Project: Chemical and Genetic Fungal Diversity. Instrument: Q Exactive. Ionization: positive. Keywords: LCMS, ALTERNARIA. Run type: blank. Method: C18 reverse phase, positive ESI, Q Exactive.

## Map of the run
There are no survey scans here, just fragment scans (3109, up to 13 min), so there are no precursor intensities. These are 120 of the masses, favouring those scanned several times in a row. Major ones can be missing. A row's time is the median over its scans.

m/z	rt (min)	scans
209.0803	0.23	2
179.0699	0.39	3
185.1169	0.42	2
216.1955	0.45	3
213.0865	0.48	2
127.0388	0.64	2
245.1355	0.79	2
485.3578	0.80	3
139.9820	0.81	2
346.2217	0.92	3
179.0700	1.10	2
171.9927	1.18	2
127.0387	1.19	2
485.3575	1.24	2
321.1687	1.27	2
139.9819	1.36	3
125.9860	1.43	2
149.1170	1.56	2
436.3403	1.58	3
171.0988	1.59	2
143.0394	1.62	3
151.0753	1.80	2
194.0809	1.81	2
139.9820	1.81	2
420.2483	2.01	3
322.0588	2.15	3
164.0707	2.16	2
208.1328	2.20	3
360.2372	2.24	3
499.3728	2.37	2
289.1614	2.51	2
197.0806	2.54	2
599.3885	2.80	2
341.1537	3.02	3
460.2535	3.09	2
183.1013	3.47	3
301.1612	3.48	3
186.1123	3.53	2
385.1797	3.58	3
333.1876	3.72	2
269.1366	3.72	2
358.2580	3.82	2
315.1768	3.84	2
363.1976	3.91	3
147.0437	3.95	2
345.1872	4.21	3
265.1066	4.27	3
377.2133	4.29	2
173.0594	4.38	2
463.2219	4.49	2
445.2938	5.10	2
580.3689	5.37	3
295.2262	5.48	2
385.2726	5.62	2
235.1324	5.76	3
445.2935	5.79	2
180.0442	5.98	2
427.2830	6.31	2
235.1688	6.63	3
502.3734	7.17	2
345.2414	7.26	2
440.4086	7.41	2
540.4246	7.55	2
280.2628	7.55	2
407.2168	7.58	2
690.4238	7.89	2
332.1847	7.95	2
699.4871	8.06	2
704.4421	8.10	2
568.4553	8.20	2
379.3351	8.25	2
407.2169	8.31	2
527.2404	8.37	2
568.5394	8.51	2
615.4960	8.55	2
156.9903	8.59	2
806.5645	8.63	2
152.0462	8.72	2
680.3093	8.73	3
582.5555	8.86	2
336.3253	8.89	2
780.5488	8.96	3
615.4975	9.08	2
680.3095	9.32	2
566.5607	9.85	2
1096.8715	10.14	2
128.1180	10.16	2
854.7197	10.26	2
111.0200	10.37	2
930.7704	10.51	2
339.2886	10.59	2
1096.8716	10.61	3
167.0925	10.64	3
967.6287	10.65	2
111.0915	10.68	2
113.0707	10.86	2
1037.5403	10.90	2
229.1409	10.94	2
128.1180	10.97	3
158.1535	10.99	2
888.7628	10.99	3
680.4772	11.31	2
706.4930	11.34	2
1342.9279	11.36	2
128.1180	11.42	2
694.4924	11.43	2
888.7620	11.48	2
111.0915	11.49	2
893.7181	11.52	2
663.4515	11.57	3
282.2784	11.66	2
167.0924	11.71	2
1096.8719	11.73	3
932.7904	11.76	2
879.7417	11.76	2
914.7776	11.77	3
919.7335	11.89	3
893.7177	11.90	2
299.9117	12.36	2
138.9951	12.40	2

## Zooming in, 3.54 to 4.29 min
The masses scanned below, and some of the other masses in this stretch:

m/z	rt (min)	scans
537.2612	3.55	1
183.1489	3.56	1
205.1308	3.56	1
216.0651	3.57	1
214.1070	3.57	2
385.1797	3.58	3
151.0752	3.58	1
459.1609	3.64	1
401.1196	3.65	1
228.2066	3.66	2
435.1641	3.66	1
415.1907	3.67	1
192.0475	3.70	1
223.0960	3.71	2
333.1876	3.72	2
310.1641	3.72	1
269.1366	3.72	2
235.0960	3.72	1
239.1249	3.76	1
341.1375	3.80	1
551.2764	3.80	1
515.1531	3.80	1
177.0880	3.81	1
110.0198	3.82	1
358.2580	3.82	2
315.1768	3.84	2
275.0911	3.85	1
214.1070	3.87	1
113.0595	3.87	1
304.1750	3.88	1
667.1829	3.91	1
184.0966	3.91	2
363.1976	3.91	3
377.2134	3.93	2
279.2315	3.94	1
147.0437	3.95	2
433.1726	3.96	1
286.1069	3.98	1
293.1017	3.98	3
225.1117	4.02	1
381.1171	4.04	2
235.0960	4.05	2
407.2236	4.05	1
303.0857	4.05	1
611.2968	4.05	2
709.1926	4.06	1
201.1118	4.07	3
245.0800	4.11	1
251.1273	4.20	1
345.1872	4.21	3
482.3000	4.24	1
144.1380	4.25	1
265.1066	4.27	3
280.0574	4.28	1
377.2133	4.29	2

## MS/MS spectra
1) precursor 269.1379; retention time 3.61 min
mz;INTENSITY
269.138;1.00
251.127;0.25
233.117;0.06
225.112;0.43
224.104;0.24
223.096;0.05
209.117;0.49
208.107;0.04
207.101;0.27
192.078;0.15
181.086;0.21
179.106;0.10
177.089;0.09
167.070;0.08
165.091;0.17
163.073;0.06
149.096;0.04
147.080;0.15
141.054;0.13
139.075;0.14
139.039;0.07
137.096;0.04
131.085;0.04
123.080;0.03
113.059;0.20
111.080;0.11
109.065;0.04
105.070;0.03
The ion is C14H21O5+. Confidence 1.00.
Annotated peaks: 269.138 C14H21O5+ (precursor); 251.127 C14H19O4+ (H2O lost); 233.117 C14H17O3+ (2 H2O lost); 225.112 C12H17O4+ (C2H4O lost); 224.104 C12H16O4+•; 223.096 C12H15O4+ (C2H6O lost); 209.117 C12H17O3+ (C2H4O2 lost); 207.101 C12H15O3+ (C2H6O2 lost); 192.078 C11H12O3+•; 181.086 C10H13O3+ (C4H8O2 lost); 179.106 C11H15O2+ (C3H6O3 lost); 167.070 C9H11O3+; 165.091 C10H13O2+; 149.096 C10H13O+; 147.080 C10H11O+; 141.054 C7H9O3+; 139.075 C8H11O2+; 139.039 C7H7O3+; 137.096 C9H13O+; 131.085 C10H11+; 123.080 C8H11O+; 113.059 C6H9O2+; 111.080 C7H11O+; 109.065 C7H9O+; 105.070 C8H9+

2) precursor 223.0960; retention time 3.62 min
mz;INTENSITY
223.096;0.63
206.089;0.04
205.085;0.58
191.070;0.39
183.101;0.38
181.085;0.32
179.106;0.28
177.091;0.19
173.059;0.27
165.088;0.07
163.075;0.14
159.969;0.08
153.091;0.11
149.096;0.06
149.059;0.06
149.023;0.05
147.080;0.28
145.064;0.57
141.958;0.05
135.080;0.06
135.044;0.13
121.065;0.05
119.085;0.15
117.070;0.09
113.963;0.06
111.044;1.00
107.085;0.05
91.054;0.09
The ion is C12H15O4+. Confidence 1.00.
Annotated peaks: 223.096 C12H15O4+ (precursor); 205.085 C12H13O3+ (H2O lost); 191.070 C11H11O3+ (CH4O lost); 181.085 C10H13O3+ (C2H2O lost); 179.106 C11H15O2+ (CO2 lost); 177.091 C11H13O2+ (CH2O2 lost); 173.059 C11H9O2+; 163.075 C10H11O2+ (C2H4O2 lost); 153.091 C9H13O2+ (C3H2O2 lost); 149.096 C10H13O+ (C2H2O3 lost); 149.059 C9H9O2+ (C3H6O2 lost); 149.023 C8H5O3+ (C4H10O lost); 147.080 C10H11O+ (C2H4O3 lost); 145.064 C10H9O+ (C2H6O3 lost); 135.080 C9H11O+ (C3H4O3 lost); 135.044 C8H7O2+ (C4H8O2 lost); 121.065 C8H9O+; 119.085 C9H11+; 117.070 C9H9+; 111.044 C6H7O2+; 107.085 C8H11+; 91.054 C7H7+

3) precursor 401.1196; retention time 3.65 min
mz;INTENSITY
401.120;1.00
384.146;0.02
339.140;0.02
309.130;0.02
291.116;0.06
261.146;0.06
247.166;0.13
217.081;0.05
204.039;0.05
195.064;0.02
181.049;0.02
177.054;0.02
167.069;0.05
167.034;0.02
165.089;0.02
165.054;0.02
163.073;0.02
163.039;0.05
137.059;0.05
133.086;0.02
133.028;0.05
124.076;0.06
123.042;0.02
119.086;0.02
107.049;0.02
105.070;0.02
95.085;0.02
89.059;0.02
Tentative composition C19H22NaO8+. Confidence 0.77.
Annotated peaks: 401.120 C19H22NaO8+ (precursor); 204.039 C9H9NaO4+•; 195.064 C10H11O4+; 181.049 C9H9O4+; 177.054 C10H9O3+; 167.069 C9H11O3+; 167.034 C8H7O4+; 165.089 C8H14NaO2+; 165.054 C9H9O3+; 163.073 C8H12NaO2+; 163.039 C9H7O3+; 137.059 C8H9O2+; 133.086 C6H13O3+; 133.028 C8H5O2+; 123.042 C5H8NaO2+; 119.086 C9H11+; 107.049 C7H7O+; 105.070 C8H9+; 95.085 C7H11+; 89.059 C4H9O2+

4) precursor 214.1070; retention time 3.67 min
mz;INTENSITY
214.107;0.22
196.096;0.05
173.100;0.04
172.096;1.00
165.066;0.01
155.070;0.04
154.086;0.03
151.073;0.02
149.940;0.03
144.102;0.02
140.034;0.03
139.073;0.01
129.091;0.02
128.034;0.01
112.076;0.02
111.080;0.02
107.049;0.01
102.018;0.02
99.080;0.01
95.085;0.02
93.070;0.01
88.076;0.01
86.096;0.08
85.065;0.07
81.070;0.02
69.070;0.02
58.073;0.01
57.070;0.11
The ion is C10H16NO4+. Confidence 1.00.
Annotated peaks: 214.107 C10H16NO4+ (precursor); 196.096 C10H14NO3+ (H2O lost); 172.096 C8H14NO3+ (C2H2O lost); 86.096 C5H12N+; 85.065 C5H9O+; 57.070 C4H9+

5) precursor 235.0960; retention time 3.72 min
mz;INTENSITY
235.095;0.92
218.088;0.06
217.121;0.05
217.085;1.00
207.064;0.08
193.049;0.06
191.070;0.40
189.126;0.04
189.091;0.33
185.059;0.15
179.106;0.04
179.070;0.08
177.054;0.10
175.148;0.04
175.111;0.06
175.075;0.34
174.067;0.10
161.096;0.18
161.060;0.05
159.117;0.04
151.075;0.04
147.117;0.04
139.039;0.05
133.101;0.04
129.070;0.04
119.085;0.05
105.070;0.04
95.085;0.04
C13H15O4+; most likely C13H14O4 as [M+H]+. No structure assigned. Confidence 0.84.
Annotated peaks: 235.095 C13H15O4+ (precursor); 217.085 C13H13O3+ (H2O lost); 207.064 C11H11O4+ (C2H4 lost); 193.049 C10H9O4+ (C3H6 lost); 191.070 C11H11O3+ (C2H4O lost); 189.091 C12H13O2+ (CH2O2 lost); 185.059 C12H9O2+; 179.070 C10H11O3+ (C3H4O lost); 177.054 C10H9O3+ (C3H6O lost); 175.075 C11H11O2+ (C2H4O2 lost); 174.067 C11H10O2+•; 161.096 C11H13O+ (C2H2O3 lost); 161.060 C10H9O2+ (C3H6O2 lost); 147.117 C11H15+ (C2O4 lost); 139.039 C7H7O3+ (C6H8O lost); 133.101 C10H13+; 129.070 C10H9+; 119.085 C9H11+; 105.070 C8H9+; 95.085 C7H11+

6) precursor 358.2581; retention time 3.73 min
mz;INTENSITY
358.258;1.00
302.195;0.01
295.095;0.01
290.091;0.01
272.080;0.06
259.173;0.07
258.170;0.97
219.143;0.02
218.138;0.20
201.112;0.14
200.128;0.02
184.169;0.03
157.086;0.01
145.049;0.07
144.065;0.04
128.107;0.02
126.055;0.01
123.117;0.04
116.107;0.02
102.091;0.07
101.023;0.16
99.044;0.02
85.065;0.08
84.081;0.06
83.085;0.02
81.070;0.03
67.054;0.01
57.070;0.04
C19H36NO5+; most likely C19H35NO5 as [M+H]+. No structure assigned. Confidence 0.99.
Ranked candidates for C19H35NO5 [M+H]+: CCCCOC(=O)CCC(=O)OCCN1C(C)(C)CC(O)CC1(C)C (in silico): 20%; CC(C)COC(=O)CCC(=O)OCCN1C(C)(C)CC(O)CC1(C)C (in silico): 3%; not listed: 77%
Annotated peaks: 358.258 C19H36NO5+ (precursor); 258.170 C13H24NO4+; 218.138 C10H20NO4+; 201.112 C10H17O4+; 145.049 C6H9O4+; 144.065 C6H10NO3+; 123.117 C9H15+; 102.091 C5H12NO+; 101.023 C4H5O3+; 85.065 C5H9O+; 84.081 C5H10N+

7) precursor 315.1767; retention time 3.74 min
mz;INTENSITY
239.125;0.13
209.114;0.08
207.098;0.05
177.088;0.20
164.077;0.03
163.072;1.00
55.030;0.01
The ion is C12H23N6O4+. This ion alone may not settle the call. Confidence 0.94.
Annotated peaks: 239.125 C9H15N6O2+ (C3H8O2 lost); 209.114 C8H13N6O+; 163.072 C6H7N6+

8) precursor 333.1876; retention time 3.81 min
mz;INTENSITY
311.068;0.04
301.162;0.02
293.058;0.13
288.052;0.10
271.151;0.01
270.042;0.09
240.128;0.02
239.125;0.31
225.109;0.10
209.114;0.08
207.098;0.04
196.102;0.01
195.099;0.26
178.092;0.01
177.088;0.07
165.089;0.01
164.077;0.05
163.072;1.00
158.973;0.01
C12H25N6O5+; most likely C12H24N6O5 as [M+H]+. No structure assigned. Confidence 0.95.
Ranked candidates for C12H24N6O5 [M+H]+: COCN(COC)c1nc(NCO)nc(N(COC)COC)n1: 47%; COCNc1nc(N(CO)COC)nc(N(COC)COC)n1: 30%; not listed: 23%
Annotated peaks: 239.125 C9H15N6O2+; 177.088 C7H9N6+; 163.072 C6H7N6+

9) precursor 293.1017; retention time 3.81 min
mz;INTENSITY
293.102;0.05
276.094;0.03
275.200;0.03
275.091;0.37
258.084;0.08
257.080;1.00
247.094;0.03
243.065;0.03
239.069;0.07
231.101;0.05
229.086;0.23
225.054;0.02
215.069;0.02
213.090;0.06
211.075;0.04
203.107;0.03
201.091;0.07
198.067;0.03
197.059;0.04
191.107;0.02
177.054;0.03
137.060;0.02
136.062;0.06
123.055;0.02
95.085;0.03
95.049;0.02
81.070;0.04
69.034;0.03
[M+H]+ of C15H16O6. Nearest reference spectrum Altenuene, COc1cc(O)c2c(c1)C1=CC(O)C(O)CC1(C)OC2=O; the fit is partial, so an isomer is as likely. (Benzopyrans).
Annotated peaks: 293.102 C15H17O6+ (precursor); 275.091 C15H15O5+ (H2O lost); 257.080 C15H13O4+ (2 H2O lost); 239.069 C15H11O3+ (3 H2O lost); 231.101 C14H15O3+ (CH2O3 lost); 229.086 C14H13O3+ (CH2O2 + H2O lost); 225.054 C14H9O3+; 215.069 C13H11O3+ (C2H6O3 lost); 213.090 C14H13O2+ (CH4O4 lost); 211.075 C14H11O2+; 203.107 C13H15O2+ (C2H2O4 lost); 201.091 C13H13O2+ (C2H4O4 lost); 197.059 C13H9O2+; 191.107 C12H15O2+; 69.034 C4H5O+

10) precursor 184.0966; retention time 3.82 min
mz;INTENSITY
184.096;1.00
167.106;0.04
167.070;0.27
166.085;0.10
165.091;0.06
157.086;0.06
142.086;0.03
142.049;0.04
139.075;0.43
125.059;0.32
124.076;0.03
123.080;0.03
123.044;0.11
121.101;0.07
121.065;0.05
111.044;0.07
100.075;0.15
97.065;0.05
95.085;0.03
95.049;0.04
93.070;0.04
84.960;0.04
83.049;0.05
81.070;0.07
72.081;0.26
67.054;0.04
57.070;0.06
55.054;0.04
The ion is C9H14NO3+. Confidence 1.00.
Annotated peaks: 184.096 C9H14NO3+ (precursor); 167.070 C9H11O3+ (NH3 lost); 166.085 C9H12NO2+ (H2O lost); 157.086 C8H13O3+ (HCN lost); 142.086 C7H12NO2+ (C2H2O lost); 142.049 C6H8NO3+ (C3H6 lost); 139.075 C8H11O2+ (CH3NO lost); 125.059 C7H9O2+ (C2H5NO lost); 124.076 C7H10NO+ (C2H4O2 lost); 123.080 C8H11O+ (CH3NO2 lost); 123.044 C7H7O2+ (C2H7NO lost); 121.065 C8H9O+ (CH5NO2 lost); 111.044 C6H7O2+ (C3H7NO lost); 100.075 C5H10NO+ (C4H4O2 lost); 97.065 C6H9O+ (C3H5NO2 lost); 95.085 C7H11+ (C2H3NO3 lost); 95.049 C6H7O+ (C3H7NO2 lost); 93.070 C7H9+ (C2H5NO3 lost); 83.049 C5H7O+; 81.070 C6H9+; 72.081 C4H10N+; 67.054 C5H7+; 57.070 C4H9+; 55.054 C4H7+

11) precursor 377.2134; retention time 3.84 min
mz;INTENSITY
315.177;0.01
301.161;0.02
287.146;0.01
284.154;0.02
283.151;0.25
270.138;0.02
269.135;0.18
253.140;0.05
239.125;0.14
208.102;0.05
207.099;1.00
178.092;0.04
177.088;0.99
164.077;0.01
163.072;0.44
[M+H]+ of C14H28N6O6; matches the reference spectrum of C(OC)N(CO)c1nc(N(COC)COC)nc(N(COC)COC)n1.
Annotated peaks: 301.161 C11H21N6O4+ (C3H8O2 lost); 287.146 C10H19N6O4+ (C4H10O2 lost); 283.151 C11H19N6O3+; 207.099 C8H11N6O+; 177.088 C7H9N6+; 163.072 C6H7N6+

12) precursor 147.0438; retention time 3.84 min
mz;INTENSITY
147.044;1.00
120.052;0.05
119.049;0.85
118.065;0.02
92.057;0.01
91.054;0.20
The ion is C9H7O2+. Confidence 1.00.
Annotated peaks: 147.044 C9H7O2+ (precursor); 119.049 C8H7O+ (CO lost); 91.054 C7H7+ (C2O2 lost)

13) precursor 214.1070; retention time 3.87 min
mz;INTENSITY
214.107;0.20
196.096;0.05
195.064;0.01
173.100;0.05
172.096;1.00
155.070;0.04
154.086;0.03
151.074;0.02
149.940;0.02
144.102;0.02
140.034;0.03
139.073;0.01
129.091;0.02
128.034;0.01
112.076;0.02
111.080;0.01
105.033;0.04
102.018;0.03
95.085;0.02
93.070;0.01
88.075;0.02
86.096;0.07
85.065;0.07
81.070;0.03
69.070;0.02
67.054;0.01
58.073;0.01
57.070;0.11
The ion is C10H16NO4+. Confidence 1.00.
Annotated peaks: 214.107 C10H16NO4+ (precursor); 196.096 C10H14NO3+ (H2O lost); 172.096 C8H14NO3+ (C2H2O lost); 105.033 C7H5O+; 86.096 C5H12N+; 85.065 C5H9O+; 57.070 C4H9+

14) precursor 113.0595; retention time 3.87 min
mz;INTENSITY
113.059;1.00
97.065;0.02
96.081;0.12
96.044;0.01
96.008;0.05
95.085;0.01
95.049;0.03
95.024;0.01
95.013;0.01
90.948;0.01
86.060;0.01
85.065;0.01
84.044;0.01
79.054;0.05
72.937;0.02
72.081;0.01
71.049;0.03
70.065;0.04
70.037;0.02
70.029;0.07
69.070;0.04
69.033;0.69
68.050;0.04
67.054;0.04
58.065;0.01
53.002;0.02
The ion is C6H9O2+. May be an in-source fragment. Confidence 1.00.
Annotated peaks: 113.059 C6H9O2+ (precursor); 95.049 C6H7O+ (H2O lost); 69.070 C5H9+ (CO2 lost); 69.033 C4H5O+ (C2H4O lost); 67.054 C5H7+ (CH2O2 lost)

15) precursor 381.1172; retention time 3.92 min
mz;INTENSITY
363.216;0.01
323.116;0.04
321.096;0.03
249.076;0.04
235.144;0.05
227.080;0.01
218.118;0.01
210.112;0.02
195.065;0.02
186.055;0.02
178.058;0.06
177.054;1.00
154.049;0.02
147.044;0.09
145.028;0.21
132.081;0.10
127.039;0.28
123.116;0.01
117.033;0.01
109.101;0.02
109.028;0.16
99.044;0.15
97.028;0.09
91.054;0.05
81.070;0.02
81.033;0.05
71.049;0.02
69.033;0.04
The ion is C18H21O9+. Confidence 0.99. Class: Cinnamic acids and derivatives.
Ranked candidates for C18H22O10 [M+H-H2O]+: COc1cc(C=CC(=O)OCC2OC(O)C(O)C(OC(C)=O)C2O)ccc1O (in silico): 9%; COc1cc(C=CC(=O)OC2C(O)OC(CO)C(O)C2OC(C)=O)ccc1O: 5%; COc1cc(C=CC(=O)OCC2OC(O)C(O)C(O)C2OC(C)=O)ccc1O (in silico): 3%; not listed: 83%
Annotated peaks: 249.076 C13H13O5+; 177.054 C10H9O3+; 147.044 C9H7O2+; 145.028 C9H5O2+; 127.039 C6H7O3+; 109.028 C6H5O2+; 99.044 C5H7O2+; 97.028 C5H5O2+; 91.054 C7H7+; 81.033 C5H5O+; 69.033 C4H5O+

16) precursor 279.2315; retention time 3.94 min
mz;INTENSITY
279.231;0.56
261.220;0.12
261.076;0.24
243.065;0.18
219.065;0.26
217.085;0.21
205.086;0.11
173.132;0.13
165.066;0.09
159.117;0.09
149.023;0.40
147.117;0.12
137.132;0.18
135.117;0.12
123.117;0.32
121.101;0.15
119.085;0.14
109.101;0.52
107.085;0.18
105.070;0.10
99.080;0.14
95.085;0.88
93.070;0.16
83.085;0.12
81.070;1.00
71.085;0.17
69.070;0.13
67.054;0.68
The ion is C18H31O2+. May be an in-source fragment. Confidence 1.00.
Annotated peaks: 279.231 C18H31O2+ (precursor); 261.220 C18H29O+ (H2O lost); 147.117 C11H15+; 137.132 C10H17+; 135.117 C10H15+; 123.117 C9H15+; 121.101 C9H13+; 119.085 C9H11+; 109.101 C8H13+; 107.085 C8H11+; 105.070 C8H9+; 99.080 C6H11O+; 95.085 C7H11+; 93.070 C7H9+; 83.085 C6H11+; 81.070 C6H9+; 71.085 C5H11+; 69.070 C5H9+; 67.054 C5H7+

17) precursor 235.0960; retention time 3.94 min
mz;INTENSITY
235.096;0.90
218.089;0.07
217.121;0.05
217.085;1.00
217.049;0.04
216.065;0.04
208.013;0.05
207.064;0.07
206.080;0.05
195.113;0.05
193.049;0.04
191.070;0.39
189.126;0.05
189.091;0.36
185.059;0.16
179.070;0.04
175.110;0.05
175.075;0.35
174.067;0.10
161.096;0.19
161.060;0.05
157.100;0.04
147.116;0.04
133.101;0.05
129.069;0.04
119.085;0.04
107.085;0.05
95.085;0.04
C13H15O4+; most likely C13H14O4 as [M+H]+. No structure assigned. Confidence 0.83.
Annotated peaks: 235.096 C13H15O4+ (precursor); 217.085 C13H13O3+ (H2O lost); 207.064 C11H11O4+ (C2H4 lost); 193.049 C10H9O4+ (C3H6 lost); 191.070 C11H11O3+ (C2H4O lost); 189.091 C12H13O2+ (CH2O2 lost); 185.059 C12H9O2+; 179.070 C10H11O3+ (C3H4O lost); 175.075 C11H11O2+ (C2H4O2 lost); 174.067 C11H10O2+•; 161.096 C11H13O+ (C2H2O3 lost); 161.060 C10H9O2+ (C3H6O2 lost); 157.100 C12H13+ (CH2O4 lost); 133.101 C10H13+; 129.069 C10H9+; 119.085 C9H11+; 107.085 C8H11+; 95.085 C7H11+

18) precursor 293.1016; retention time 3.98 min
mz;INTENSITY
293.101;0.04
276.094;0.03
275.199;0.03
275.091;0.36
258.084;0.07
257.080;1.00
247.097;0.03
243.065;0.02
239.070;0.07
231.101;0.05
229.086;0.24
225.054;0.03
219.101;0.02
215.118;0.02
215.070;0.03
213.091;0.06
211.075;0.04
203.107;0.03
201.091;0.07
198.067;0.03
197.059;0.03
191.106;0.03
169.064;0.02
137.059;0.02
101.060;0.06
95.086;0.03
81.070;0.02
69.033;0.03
[M+H]+ of C15H16O6. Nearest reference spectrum Altenuene, COc1cc(O)c2c(c1)C1=CC(O)C(O)CC1(C)OC2=O; the fit is partial, so an isomer is as likely.
Annotated peaks: 293.101 C15H17O6+ (precursor); 275.091 C15H15O5+ (H2O lost); 257.080 C15H13O4+ (2 H2O lost); 239.070 C15H11O3+ (3 H2O lost); 231.101 C14H15O3+ (CH2O3 lost); 229.086 C14H13O3+ (CH2O2 + H2O lost); 225.054 C14H9O3+; 215.070 C13H11O3+ (C2H6O3 lost); 213.091 C14H13O2+ (CH4O4 lost); 211.075 C14H11O2+; 203.107 C13H15O2+ (C2H2O4 lost); 201.091 C13H13O2+ (C2H4O4 lost); 197.059 C13H9O2+; 191.106 C12H15O2+; 169.064 C12H9O+; 69.033 C4H5O+

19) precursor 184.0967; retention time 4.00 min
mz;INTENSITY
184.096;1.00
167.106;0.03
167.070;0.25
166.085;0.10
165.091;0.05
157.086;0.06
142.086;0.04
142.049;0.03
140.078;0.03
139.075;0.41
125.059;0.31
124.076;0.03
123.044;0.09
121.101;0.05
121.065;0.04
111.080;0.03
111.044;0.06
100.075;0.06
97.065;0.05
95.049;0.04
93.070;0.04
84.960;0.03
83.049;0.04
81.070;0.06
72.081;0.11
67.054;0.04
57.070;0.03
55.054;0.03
The ion is C9H14NO3+. Confidence 1.00.
Annotated peaks: 184.096 C9H14NO3+ (precursor); 167.070 C9H11O3+ (NH3 lost); 166.085 C9H12NO2+ (H2O lost); 157.086 C8H13O3+ (HCN lost); 142.086 C7H12NO2+ (C2H2O lost); 142.049 C6H8NO3+ (C3H6 lost); 139.075 C8H11O2+ (CH3NO lost); 125.059 C7H9O2+ (C2H5NO lost); 124.076 C7H10NO+ (C2H4O2 lost); 123.044 C7H7O2+ (C2H7NO lost); 121.065 C8H9O+ (CH5NO2 lost); 111.080 C7H11O+ (C2H3NO2 lost); 111.044 C6H7O2+ (C3H7NO lost); 100.075 C5H10NO+ (C4H4O2 lost); 97.065 C6H9O+ (C3H5NO2 lost); 95.049 C6H7O+ (C3H7NO2 lost); 93.070 C7H9+ (C2H5NO3 lost); 83.049 C5H7O+; 81.070 C6H9+; 72.081 C4H10N+; 67.054 C5H7+; 57.070 C4H9+; 55.054 C4H7+

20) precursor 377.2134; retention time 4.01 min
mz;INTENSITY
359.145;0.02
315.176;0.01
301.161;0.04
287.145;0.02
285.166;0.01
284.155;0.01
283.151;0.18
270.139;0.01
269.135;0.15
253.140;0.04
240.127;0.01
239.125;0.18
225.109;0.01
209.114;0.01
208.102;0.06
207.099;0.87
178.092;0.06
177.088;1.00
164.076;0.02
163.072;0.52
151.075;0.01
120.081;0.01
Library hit: COCN(CO)c1nc(N(COC)COC)nc(N(COC)COC)n1; C14H28N6O6; [M+H]+.
Annotated peaks: 301.161 C11H21N6O4+ (C3H8O2 lost); 287.145 C10H19N6O4+ (C4H10O2 lost); 283.151 C11H19N6O3+; 207.099 C8H11N6O+; 177.088 C7H9N6+; 163.072 C6H7N6+

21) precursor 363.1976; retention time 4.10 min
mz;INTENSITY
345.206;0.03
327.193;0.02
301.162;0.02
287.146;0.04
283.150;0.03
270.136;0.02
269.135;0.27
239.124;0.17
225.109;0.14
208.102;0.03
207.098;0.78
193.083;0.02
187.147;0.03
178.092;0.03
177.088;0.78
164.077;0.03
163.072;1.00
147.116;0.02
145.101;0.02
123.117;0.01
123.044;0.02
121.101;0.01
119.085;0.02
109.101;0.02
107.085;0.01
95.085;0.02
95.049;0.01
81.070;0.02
C13H27N6O6+; most likely C13H26N6O6 as [M+H]+. No structure assigned. Confidence 0.94. Class: Organonitrogen compounds.
Ranked candidates for C13H26N6O6 [M+H]+: COCN(CO)c1nc(N(CO)COC)nc(N(COC)COC)n1: 46%; COCN(COC)c1nc(N(CO)CO)nc(N(COC)COC)n1: 23%; not listed: 31%
Annotated peaks: 287.146 C10H19N6O4+ (C3H8O2 lost); 269.135 C10H17N6O3+; 177.088 C7H9N6+; 163.072 C6H7N6+

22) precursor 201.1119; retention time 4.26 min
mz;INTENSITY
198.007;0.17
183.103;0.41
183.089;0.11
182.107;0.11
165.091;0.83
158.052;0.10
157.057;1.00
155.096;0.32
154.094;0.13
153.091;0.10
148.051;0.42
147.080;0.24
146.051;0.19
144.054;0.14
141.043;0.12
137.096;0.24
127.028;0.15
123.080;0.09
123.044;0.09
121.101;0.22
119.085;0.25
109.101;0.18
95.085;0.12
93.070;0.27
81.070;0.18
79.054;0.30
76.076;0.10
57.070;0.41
C10H17O4+; most likely C10H16O4 as [M+H]+. No structure assigned.

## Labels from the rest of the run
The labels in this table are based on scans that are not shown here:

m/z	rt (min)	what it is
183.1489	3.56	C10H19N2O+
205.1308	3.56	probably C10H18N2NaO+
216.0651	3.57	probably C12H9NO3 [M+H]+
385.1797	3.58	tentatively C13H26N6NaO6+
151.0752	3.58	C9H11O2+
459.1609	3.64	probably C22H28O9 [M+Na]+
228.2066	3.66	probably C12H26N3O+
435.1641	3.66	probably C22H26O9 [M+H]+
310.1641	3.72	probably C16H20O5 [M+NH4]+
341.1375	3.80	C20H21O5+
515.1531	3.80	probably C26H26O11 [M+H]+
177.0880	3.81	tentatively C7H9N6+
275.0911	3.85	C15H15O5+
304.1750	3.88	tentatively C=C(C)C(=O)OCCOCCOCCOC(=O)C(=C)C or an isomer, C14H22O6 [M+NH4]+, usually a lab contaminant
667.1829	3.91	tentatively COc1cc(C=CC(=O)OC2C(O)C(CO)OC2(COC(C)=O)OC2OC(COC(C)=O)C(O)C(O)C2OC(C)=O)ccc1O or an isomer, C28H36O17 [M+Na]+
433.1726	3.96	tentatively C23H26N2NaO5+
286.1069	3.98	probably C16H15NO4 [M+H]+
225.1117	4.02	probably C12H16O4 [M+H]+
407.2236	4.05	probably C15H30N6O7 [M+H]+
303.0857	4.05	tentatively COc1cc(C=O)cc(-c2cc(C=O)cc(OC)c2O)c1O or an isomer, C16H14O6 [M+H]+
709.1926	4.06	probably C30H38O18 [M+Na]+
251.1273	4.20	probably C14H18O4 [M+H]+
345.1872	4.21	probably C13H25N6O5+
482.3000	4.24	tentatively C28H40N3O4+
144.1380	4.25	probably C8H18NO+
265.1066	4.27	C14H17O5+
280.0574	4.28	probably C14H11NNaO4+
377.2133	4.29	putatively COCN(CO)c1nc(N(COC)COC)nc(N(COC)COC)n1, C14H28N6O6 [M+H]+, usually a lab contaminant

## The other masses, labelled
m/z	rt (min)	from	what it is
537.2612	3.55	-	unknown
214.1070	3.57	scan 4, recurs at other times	C10H16NO4+ (perhaps background, or a peak's tail)
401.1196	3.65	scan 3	tentatively C19H22NaO8+
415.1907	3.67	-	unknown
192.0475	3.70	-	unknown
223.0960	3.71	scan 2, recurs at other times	C12H15O4+ (perhaps background, or a peak's tail)
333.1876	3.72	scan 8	probably C12H24N6O5 [M+H]+
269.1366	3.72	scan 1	C14H21O5+
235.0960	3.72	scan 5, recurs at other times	probably C13H14O4 [M+H]+ (perhaps background, or a peak's tail)
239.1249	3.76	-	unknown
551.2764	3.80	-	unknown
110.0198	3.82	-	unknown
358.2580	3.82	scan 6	probably C19H35NO5 [M+H]+
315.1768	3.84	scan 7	probably C12H23N6O4+
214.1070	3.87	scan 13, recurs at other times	C10H16NO4+ (perhaps background, or a peak's tail)
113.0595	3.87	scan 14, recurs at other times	C6H9O2+ (perhaps background, or a peak's tail)
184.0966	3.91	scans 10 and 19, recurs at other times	C9H14NO3+ (perhaps background, or a peak's tail)
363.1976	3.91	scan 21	probably C13H26N6O6 [M+H]+
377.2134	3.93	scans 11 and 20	putatively COCN(CO)c1nc(N(COC)COC)nc(N(COC)COC)n1, C14H28N6O6 [M+H]+, usually a lab contaminant
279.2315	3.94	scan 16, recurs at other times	C18H31O2+ (perhaps background, or a peak's tail)
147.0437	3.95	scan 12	C9H7O2+
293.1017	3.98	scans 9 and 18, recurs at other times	tentatively Altenuene or an isomer, C15H16O6 [M+H]+ (perhaps background, or a peak's tail)
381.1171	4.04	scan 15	C18H21O9+
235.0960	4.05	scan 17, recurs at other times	probably C13H14O4 [M+H]+ (perhaps background, or a peak's tail)
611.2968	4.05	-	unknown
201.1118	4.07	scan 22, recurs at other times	probably C10H16O4 [M+H]+ (perhaps background, or a peak's tail)
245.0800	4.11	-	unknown